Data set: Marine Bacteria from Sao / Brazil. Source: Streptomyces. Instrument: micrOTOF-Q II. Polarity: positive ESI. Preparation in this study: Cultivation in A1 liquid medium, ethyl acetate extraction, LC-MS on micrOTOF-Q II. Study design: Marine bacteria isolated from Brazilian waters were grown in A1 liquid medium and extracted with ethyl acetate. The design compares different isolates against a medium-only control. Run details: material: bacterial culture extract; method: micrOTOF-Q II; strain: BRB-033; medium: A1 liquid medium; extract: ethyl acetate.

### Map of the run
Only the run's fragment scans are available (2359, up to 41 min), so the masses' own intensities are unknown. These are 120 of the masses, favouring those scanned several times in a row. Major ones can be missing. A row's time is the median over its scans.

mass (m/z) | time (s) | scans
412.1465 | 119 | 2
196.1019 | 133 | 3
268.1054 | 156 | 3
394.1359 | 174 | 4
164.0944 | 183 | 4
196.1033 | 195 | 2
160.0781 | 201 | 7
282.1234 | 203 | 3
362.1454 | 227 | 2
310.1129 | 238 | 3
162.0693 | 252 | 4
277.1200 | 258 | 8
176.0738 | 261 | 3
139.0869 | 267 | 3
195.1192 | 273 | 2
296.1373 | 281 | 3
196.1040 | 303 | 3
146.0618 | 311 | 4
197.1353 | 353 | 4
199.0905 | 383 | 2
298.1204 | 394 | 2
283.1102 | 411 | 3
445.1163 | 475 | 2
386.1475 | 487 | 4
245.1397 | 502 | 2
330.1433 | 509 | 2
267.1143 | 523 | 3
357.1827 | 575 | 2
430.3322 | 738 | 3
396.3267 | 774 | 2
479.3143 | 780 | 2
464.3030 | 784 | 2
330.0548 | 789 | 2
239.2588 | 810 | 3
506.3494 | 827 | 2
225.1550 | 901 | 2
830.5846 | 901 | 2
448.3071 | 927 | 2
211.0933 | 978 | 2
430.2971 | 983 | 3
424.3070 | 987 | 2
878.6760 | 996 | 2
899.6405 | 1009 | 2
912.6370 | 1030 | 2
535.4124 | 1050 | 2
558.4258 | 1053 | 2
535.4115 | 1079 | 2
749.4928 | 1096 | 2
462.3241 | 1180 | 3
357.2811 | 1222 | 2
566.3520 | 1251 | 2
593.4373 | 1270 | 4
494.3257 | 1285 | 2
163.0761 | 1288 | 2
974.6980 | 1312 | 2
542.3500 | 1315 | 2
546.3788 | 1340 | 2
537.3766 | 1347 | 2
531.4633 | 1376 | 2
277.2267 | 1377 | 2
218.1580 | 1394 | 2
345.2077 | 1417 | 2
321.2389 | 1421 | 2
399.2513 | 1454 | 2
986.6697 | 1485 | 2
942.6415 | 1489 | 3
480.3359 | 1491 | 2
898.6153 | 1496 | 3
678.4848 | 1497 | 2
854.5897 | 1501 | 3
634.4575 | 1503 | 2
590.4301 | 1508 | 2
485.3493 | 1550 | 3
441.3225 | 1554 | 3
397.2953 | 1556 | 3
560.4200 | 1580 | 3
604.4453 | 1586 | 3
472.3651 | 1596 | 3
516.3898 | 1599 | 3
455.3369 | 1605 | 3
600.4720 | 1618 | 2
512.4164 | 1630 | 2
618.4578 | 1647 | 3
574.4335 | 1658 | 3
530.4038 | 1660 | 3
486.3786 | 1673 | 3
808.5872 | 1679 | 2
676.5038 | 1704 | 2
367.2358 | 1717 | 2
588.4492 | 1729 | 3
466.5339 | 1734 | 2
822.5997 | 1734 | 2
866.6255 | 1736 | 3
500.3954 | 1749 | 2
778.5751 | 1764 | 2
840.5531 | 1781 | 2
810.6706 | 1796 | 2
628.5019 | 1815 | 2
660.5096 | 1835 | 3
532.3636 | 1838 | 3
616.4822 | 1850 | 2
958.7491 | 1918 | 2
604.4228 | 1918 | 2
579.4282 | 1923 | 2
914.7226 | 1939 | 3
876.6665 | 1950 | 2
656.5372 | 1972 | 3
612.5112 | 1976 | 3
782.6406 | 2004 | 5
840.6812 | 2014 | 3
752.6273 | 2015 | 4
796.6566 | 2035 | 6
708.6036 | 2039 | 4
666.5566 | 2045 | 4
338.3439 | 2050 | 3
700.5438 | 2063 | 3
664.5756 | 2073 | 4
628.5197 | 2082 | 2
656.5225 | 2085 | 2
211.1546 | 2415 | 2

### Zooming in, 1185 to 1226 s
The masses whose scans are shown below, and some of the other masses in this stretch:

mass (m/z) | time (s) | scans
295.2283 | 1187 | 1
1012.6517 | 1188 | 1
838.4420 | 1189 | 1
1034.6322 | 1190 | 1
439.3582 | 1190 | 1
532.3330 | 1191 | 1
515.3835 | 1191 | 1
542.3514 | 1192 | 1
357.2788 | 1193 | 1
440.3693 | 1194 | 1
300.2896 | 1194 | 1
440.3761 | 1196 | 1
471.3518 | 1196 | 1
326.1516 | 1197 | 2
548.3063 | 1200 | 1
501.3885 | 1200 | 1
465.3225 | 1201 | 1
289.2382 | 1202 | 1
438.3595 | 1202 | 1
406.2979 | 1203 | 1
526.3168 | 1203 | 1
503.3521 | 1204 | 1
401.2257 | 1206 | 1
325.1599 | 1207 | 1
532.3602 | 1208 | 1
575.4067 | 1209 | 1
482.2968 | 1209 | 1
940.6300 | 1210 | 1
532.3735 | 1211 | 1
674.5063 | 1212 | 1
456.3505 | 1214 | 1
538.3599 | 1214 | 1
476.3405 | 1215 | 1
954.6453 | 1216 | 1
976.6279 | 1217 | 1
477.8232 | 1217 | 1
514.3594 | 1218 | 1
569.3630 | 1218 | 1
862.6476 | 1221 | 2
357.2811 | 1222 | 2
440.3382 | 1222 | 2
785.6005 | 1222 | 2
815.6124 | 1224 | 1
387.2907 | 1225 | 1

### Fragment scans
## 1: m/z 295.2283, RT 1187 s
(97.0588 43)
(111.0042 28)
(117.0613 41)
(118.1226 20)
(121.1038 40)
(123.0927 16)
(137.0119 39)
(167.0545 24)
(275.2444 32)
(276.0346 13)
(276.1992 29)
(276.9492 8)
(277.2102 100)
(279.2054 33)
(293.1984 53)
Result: Small ions: 118.1226 C6H16NO+.

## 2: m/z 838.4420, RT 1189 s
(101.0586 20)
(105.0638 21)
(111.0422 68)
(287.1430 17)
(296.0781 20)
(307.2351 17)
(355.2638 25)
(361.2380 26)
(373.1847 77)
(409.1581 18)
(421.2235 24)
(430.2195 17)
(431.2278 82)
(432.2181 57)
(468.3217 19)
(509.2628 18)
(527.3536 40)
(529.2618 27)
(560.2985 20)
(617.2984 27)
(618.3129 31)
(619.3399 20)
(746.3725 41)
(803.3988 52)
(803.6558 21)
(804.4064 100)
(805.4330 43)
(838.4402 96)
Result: Mass differences fit H2O + NH3 to 803.3988. Small ions: 105.0638 C3H9N2O2+.

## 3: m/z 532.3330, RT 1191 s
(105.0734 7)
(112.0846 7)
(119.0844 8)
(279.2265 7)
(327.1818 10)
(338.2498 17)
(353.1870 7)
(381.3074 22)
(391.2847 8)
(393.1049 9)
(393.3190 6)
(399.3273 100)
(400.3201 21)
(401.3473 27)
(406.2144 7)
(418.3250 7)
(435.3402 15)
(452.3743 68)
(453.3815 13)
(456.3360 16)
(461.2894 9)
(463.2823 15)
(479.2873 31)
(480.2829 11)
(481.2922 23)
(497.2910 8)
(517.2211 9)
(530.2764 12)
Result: Ion formula probably C27H50NO7S+.
Annotated peaks:
105.0734 = C5H13S+
119.0844 = C9H11+
399.3273 = C24H47O2S+
435.3402 = C27H47O4+
452.3743 = C27H50NO4+
461.2894 = C24H45O6S+
497.2910 = C27H45O6S+

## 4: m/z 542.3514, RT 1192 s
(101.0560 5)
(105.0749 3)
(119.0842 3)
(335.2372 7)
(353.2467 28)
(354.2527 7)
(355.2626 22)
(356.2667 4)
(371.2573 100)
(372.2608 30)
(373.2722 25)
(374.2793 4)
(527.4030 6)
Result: C32H48NO6+; most likely C32H44O6 as [M+NH4]+. No structure assigned.
Annotated peaks:
335.2372 = C24H31O+
353.2467 = C24H33O2+
355.2626 = C24H35O2+
371.2573 = C24H35O3+
373.2722 = C24H37O3+

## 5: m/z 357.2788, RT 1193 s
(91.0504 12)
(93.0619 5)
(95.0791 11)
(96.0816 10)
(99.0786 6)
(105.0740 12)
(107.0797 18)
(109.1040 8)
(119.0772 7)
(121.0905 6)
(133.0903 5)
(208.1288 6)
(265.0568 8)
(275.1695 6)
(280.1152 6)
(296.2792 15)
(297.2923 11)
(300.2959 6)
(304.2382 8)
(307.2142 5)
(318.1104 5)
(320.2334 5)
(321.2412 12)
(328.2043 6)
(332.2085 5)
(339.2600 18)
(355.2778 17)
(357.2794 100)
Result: Small ions: 107.0797 C3H11N2O2+, 96.0816 C6H10N+.

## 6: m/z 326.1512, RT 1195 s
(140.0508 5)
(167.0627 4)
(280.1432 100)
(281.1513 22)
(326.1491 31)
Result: C18H20N3O3+; most likely C18H19N3O3 as [M+H]+. No structure assigned.
Structure candidates for C18H19N3O3 [M+H]+, most likely first:
0.09 CC(C)CC(NC(=O)c1cc2c(cn1)[nH]c1ccccc12)C(=O)O
0.05 CCC(C)C(NC(=O)c1cc2c(cn1)[nH]c1ccccc12)C(=O)O
0.86 other
Annotated peaks:
280.1432 = C17H18N3O+
326.1491 = precursor

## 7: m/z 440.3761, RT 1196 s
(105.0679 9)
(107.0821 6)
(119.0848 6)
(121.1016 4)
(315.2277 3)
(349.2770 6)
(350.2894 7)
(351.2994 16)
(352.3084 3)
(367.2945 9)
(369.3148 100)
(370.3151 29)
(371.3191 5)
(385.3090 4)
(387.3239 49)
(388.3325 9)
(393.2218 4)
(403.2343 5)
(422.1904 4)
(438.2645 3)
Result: C26H50NO4+; most likely C26H46O4 as [M+NH4]+. No structure assigned.
Structure candidates for C26H46O4 [M+NH4]+, most likely first:
0.41 CC(CCC(C)(C)O)C1CCC2C3C(O)CC4CC(O)CCC4(C)C3CC(O)C12C
0.10 CCC(O)CCC(C)C1CCC2C3C(O)CC4CC(O)CCC4(C)C3CC(O)C12C
0.49 other
Annotated peaks:
105.0679 = C8H9+
119.0848 = C9H11+
121.1016 = C9H13+
351.2994 = C26H39+
369.3148 = C26H41O+
387.3239 = C26H43O2+

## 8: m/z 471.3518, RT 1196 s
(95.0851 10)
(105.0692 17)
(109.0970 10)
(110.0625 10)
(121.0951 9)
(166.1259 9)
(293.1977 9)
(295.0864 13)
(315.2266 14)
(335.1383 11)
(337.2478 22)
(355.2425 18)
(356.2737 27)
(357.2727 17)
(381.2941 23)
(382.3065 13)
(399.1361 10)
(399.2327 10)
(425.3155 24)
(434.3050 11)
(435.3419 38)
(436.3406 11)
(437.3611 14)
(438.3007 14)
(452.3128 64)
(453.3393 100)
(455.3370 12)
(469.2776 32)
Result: Mass differences fit H2O to 453.3393, H2S to 437.3611. Small ions: 121.0951 C4H13N2O2+.

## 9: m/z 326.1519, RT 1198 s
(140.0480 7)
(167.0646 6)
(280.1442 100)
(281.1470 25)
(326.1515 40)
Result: C18H20N3O3+; most likely C18H19N3O3 as [M+H]+. No structure assigned.
Structure candidates for C18H19N3O3 [M+H]+, most likely first:
0.09 CC(C)CC(NC(=O)c1cc2c(cn1)[nH]c1ccccc12)C(=O)O
0.05 CCC(C)C(NC(=O)c1cc2c(cn1)[nH]c1ccccc12)C(=O)O
0.86 other
Annotated peaks:
140.0480 = C10H6N+
280.1442 = C17H18N3O+
326.1515 = precursor

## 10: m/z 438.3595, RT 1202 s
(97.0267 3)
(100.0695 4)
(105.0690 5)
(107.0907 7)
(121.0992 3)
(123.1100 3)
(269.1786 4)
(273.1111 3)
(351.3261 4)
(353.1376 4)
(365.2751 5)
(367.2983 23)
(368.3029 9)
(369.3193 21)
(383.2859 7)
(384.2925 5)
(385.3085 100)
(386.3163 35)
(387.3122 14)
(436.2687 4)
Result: Ion formula probably C26H48NO4+. Likely class: Steroids and steroid derivatives.
Annotated peaks:
105.0690 = C8H9+
367.2983 = C26H39O+
385.3085 = C26H41O2+

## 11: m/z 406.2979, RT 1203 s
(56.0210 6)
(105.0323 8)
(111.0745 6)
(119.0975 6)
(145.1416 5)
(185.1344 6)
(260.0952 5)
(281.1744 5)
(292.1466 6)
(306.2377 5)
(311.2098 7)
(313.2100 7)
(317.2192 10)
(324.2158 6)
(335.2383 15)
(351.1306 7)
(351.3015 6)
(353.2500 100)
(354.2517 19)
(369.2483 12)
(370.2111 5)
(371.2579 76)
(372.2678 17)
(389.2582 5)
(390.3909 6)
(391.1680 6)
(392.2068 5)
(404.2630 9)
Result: C24H40NO4+; most likely C24H36O4 as [M+NH4]+. No structure assigned.

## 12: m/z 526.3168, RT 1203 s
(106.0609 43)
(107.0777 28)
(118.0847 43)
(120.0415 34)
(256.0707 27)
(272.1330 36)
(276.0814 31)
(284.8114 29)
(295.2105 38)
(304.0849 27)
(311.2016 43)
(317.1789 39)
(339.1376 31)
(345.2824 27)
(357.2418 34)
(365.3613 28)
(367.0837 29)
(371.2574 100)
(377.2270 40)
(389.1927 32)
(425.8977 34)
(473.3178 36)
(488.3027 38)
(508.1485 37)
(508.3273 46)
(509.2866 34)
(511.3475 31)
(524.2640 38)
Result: Mass differences fit NH3 to 509.2866. Small ions: 118.0847 C5H12NO2+.

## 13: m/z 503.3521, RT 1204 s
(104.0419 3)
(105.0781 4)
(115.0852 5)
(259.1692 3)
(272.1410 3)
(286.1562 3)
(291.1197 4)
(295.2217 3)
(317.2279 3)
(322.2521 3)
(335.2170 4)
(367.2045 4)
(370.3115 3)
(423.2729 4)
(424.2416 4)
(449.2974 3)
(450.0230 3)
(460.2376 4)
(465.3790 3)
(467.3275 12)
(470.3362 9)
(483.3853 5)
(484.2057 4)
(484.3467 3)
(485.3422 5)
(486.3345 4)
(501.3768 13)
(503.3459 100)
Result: Mass differences fit 2 H2O to 467.3275. Small ions: 115.0852 C5H11N2O+.

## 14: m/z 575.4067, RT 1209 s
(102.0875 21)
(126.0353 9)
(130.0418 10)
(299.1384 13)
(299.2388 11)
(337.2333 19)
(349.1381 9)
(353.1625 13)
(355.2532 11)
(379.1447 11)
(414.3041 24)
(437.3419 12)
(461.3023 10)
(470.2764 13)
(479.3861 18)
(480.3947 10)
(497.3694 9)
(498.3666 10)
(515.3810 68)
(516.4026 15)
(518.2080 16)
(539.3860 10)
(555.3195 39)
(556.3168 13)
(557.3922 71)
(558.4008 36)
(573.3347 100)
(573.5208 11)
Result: Mass differences fit H2O to 557.3922, C2H4O2 to 515.3810.

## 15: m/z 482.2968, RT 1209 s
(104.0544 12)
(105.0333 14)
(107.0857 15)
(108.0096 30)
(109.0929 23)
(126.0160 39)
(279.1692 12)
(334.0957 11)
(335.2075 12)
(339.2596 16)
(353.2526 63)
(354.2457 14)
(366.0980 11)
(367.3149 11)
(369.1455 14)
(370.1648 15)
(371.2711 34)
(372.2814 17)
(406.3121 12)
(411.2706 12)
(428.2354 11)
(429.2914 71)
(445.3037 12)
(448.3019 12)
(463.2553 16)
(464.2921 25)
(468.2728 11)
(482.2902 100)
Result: Mass differences fit H2S to 448.3019, C5H7NO3 to 353.2526. Small ions: 107.0857 C8H11+.

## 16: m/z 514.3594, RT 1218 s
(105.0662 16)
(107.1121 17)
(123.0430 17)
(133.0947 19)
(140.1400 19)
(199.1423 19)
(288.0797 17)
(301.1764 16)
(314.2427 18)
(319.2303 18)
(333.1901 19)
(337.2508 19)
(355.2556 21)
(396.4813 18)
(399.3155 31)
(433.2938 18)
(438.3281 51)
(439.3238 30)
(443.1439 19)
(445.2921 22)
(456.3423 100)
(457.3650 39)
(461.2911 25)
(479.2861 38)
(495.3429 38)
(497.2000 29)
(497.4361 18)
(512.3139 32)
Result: Mass differences fit C2H5NO2 to 439.3238. Small ions: 133.0947 C5H13N2O2+.

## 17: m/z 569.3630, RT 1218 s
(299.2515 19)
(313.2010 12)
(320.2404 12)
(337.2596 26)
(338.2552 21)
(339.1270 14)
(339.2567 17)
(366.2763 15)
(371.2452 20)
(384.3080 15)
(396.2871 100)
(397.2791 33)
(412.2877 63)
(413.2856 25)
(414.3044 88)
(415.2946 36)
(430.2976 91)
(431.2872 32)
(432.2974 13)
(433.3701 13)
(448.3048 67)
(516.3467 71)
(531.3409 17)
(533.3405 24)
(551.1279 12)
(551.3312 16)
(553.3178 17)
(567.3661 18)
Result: Mass differences fit 2 H2O to 533.3405, C8H13NO5 to 366.2763.

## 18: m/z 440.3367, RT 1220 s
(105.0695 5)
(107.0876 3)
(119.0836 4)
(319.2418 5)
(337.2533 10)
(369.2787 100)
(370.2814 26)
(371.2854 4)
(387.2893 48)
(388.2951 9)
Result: C25H46NO5+; most likely C25H42O5 as [M+NH4]+. No structure assigned. Likely class: Steroids and steroid derivatives.
Structure candidates for C25H42O5 [M+NH4]+, most likely first:
0.07 Homocholic acid, CC(CCCC(=O)O)C1CCC2C3C(O)CC4CC(O)CCC4(C)C3CC(O)C12C
0.06 7-Methyl-cholic acid, CC(CCC(=O)O)C1CCC2C3C(CC(O)C12C)C1(C)CCC(O)CC1CC3(C)O
0.06 Cholic Acid, Methyl Ester, COC(=O)CCC(C)C1CCC2C3C(O)CC4CC(O)CCC4(C)C3CC(O)C12C
0.04 COC(=O)CCC(C)C1CC(O)C2C3C(O)CC4CC(O)CCC4(C)C3CCC12C
0.77 other
Annotated peaks:
105.0695 = C8H9+
119.0836 = C9H11+
337.2533 = C24H33O+
369.2787 = C25H37O2+
387.2893 = C25H39O3+

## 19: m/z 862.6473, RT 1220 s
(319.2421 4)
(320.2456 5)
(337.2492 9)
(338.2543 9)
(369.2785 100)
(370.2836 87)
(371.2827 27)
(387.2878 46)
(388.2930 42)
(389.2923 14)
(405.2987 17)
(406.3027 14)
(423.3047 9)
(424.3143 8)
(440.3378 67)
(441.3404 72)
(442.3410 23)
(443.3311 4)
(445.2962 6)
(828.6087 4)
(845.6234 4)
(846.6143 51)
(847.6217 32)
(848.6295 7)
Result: Appears at about the same time as scan 18, and together they fit one molecule, C25H42O5, as [M+NH4]+ there and [2M+NH4]+ here. That would make the ion C50H88NO10+.
Annotated peaks:
337.2492 = C24H33O+
338.2543 = C16H36NO6+
369.2785 = C25H37O2+
387.2878 = C25H39O3+
405.2987 = C25H41O4+
440.3378 = C25H46NO5+

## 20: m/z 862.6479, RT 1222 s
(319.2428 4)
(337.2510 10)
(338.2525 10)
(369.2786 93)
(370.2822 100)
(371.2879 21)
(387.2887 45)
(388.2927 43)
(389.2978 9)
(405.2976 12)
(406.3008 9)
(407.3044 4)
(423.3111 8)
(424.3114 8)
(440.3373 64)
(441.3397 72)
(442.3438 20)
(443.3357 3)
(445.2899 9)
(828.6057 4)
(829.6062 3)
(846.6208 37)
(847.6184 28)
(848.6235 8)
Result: Appears at about the same time as scan 18, and together they fit one molecule, C25H42O5, as [M+NH4]+ there and [2M+NH4]+ here. That would make the ion C50H88NO10+.
Annotated peaks:
337.2510 = C24H33O+
338.2525 = C16H36NO6+
369.2786 = C25H37O2+
387.2887 = C25H39O3+
405.2976 = C25H41O4+
440.3373 = C25H46NO5+

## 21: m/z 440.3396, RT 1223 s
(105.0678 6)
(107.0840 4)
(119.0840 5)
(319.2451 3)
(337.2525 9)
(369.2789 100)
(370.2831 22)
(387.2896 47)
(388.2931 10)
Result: The ion is C25H46NO5+. Likely class: Steroids and steroid derivatives.
Annotated peaks:
105.0678 = C8H9+
107.0840 = C8H11+
119.0840 = C9H11+
337.2525 = C24H33O+
369.2789 = C25H37O2+
387.2896 = C25H39O3+

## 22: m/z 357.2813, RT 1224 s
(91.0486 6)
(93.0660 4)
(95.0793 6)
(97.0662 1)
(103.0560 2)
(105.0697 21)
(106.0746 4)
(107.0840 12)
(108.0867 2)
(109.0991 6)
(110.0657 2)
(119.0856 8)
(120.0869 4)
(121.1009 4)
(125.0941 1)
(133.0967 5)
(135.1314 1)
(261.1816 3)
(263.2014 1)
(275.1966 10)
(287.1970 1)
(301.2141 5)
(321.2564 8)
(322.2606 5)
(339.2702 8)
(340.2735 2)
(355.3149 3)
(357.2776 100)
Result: Ion formula probably C24H37O2+.
Annotated peaks:
105.0697 = C8H9+
107.0840 = C8H11+
109.0991 = C8H13+
119.0856 = C9H11+
121.1009 = C9H13+
125.0941 = C8H13O+
261.1816 = C17H25O2+
263.2014 = C17H27O2+
275.1966 = C18H27O2+
287.1970 = C19H27O2+
301.2141 = C20H29O2+
321.2564 = C24H33+
339.2702 = C24H35O+
357.2776 = precursor

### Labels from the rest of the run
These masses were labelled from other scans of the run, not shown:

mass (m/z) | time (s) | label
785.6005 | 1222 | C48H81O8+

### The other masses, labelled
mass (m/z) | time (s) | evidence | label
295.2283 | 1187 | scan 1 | no label
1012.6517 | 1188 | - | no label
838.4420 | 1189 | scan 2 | no label
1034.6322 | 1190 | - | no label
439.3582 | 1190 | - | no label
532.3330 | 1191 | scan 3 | tentatively C27H50NO7S+
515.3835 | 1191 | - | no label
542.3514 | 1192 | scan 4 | probably C32H44O6 [M+NH4]+
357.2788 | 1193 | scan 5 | no label
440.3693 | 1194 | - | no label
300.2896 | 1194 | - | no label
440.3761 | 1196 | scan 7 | probably C26H46O4 [M+NH4]+
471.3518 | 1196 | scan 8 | no label
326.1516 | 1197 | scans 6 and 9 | probably C18H19N3O3 [M+H]+
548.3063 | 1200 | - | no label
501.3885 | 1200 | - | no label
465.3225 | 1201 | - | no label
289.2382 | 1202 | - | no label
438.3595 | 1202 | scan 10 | tentatively C26H48NO4+
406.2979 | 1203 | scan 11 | probably C24H36O4 [M+NH4]+
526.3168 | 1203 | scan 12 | no label
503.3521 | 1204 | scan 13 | no label
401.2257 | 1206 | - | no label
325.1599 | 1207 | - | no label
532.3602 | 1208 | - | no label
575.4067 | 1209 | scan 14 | no label
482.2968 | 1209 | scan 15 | no label
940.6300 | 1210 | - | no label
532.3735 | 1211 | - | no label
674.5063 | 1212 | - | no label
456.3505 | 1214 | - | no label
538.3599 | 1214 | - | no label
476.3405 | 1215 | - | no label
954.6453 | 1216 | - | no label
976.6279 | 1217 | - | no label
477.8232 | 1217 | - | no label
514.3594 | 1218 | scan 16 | no label
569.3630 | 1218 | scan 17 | no label
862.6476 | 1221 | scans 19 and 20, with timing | probably [2M+NH4]+ of the molecule that gives 440.3382 (C25H42O5)
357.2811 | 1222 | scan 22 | tentatively C24H37O2+
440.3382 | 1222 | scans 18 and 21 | probably C25H42O5 [M+NH4]+
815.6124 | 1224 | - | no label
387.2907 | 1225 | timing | probably [M+H-2H2O]+ of the molecule that gives 440.3382 (C25H42O5)

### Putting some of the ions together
- At 1222 s, 3 masses probably come from one molecule, C25H42O5: 440.3382 [M+NH4]+, 387.2907 [M+H-2H2O]+ and 862.6476 [2M+NH4]+.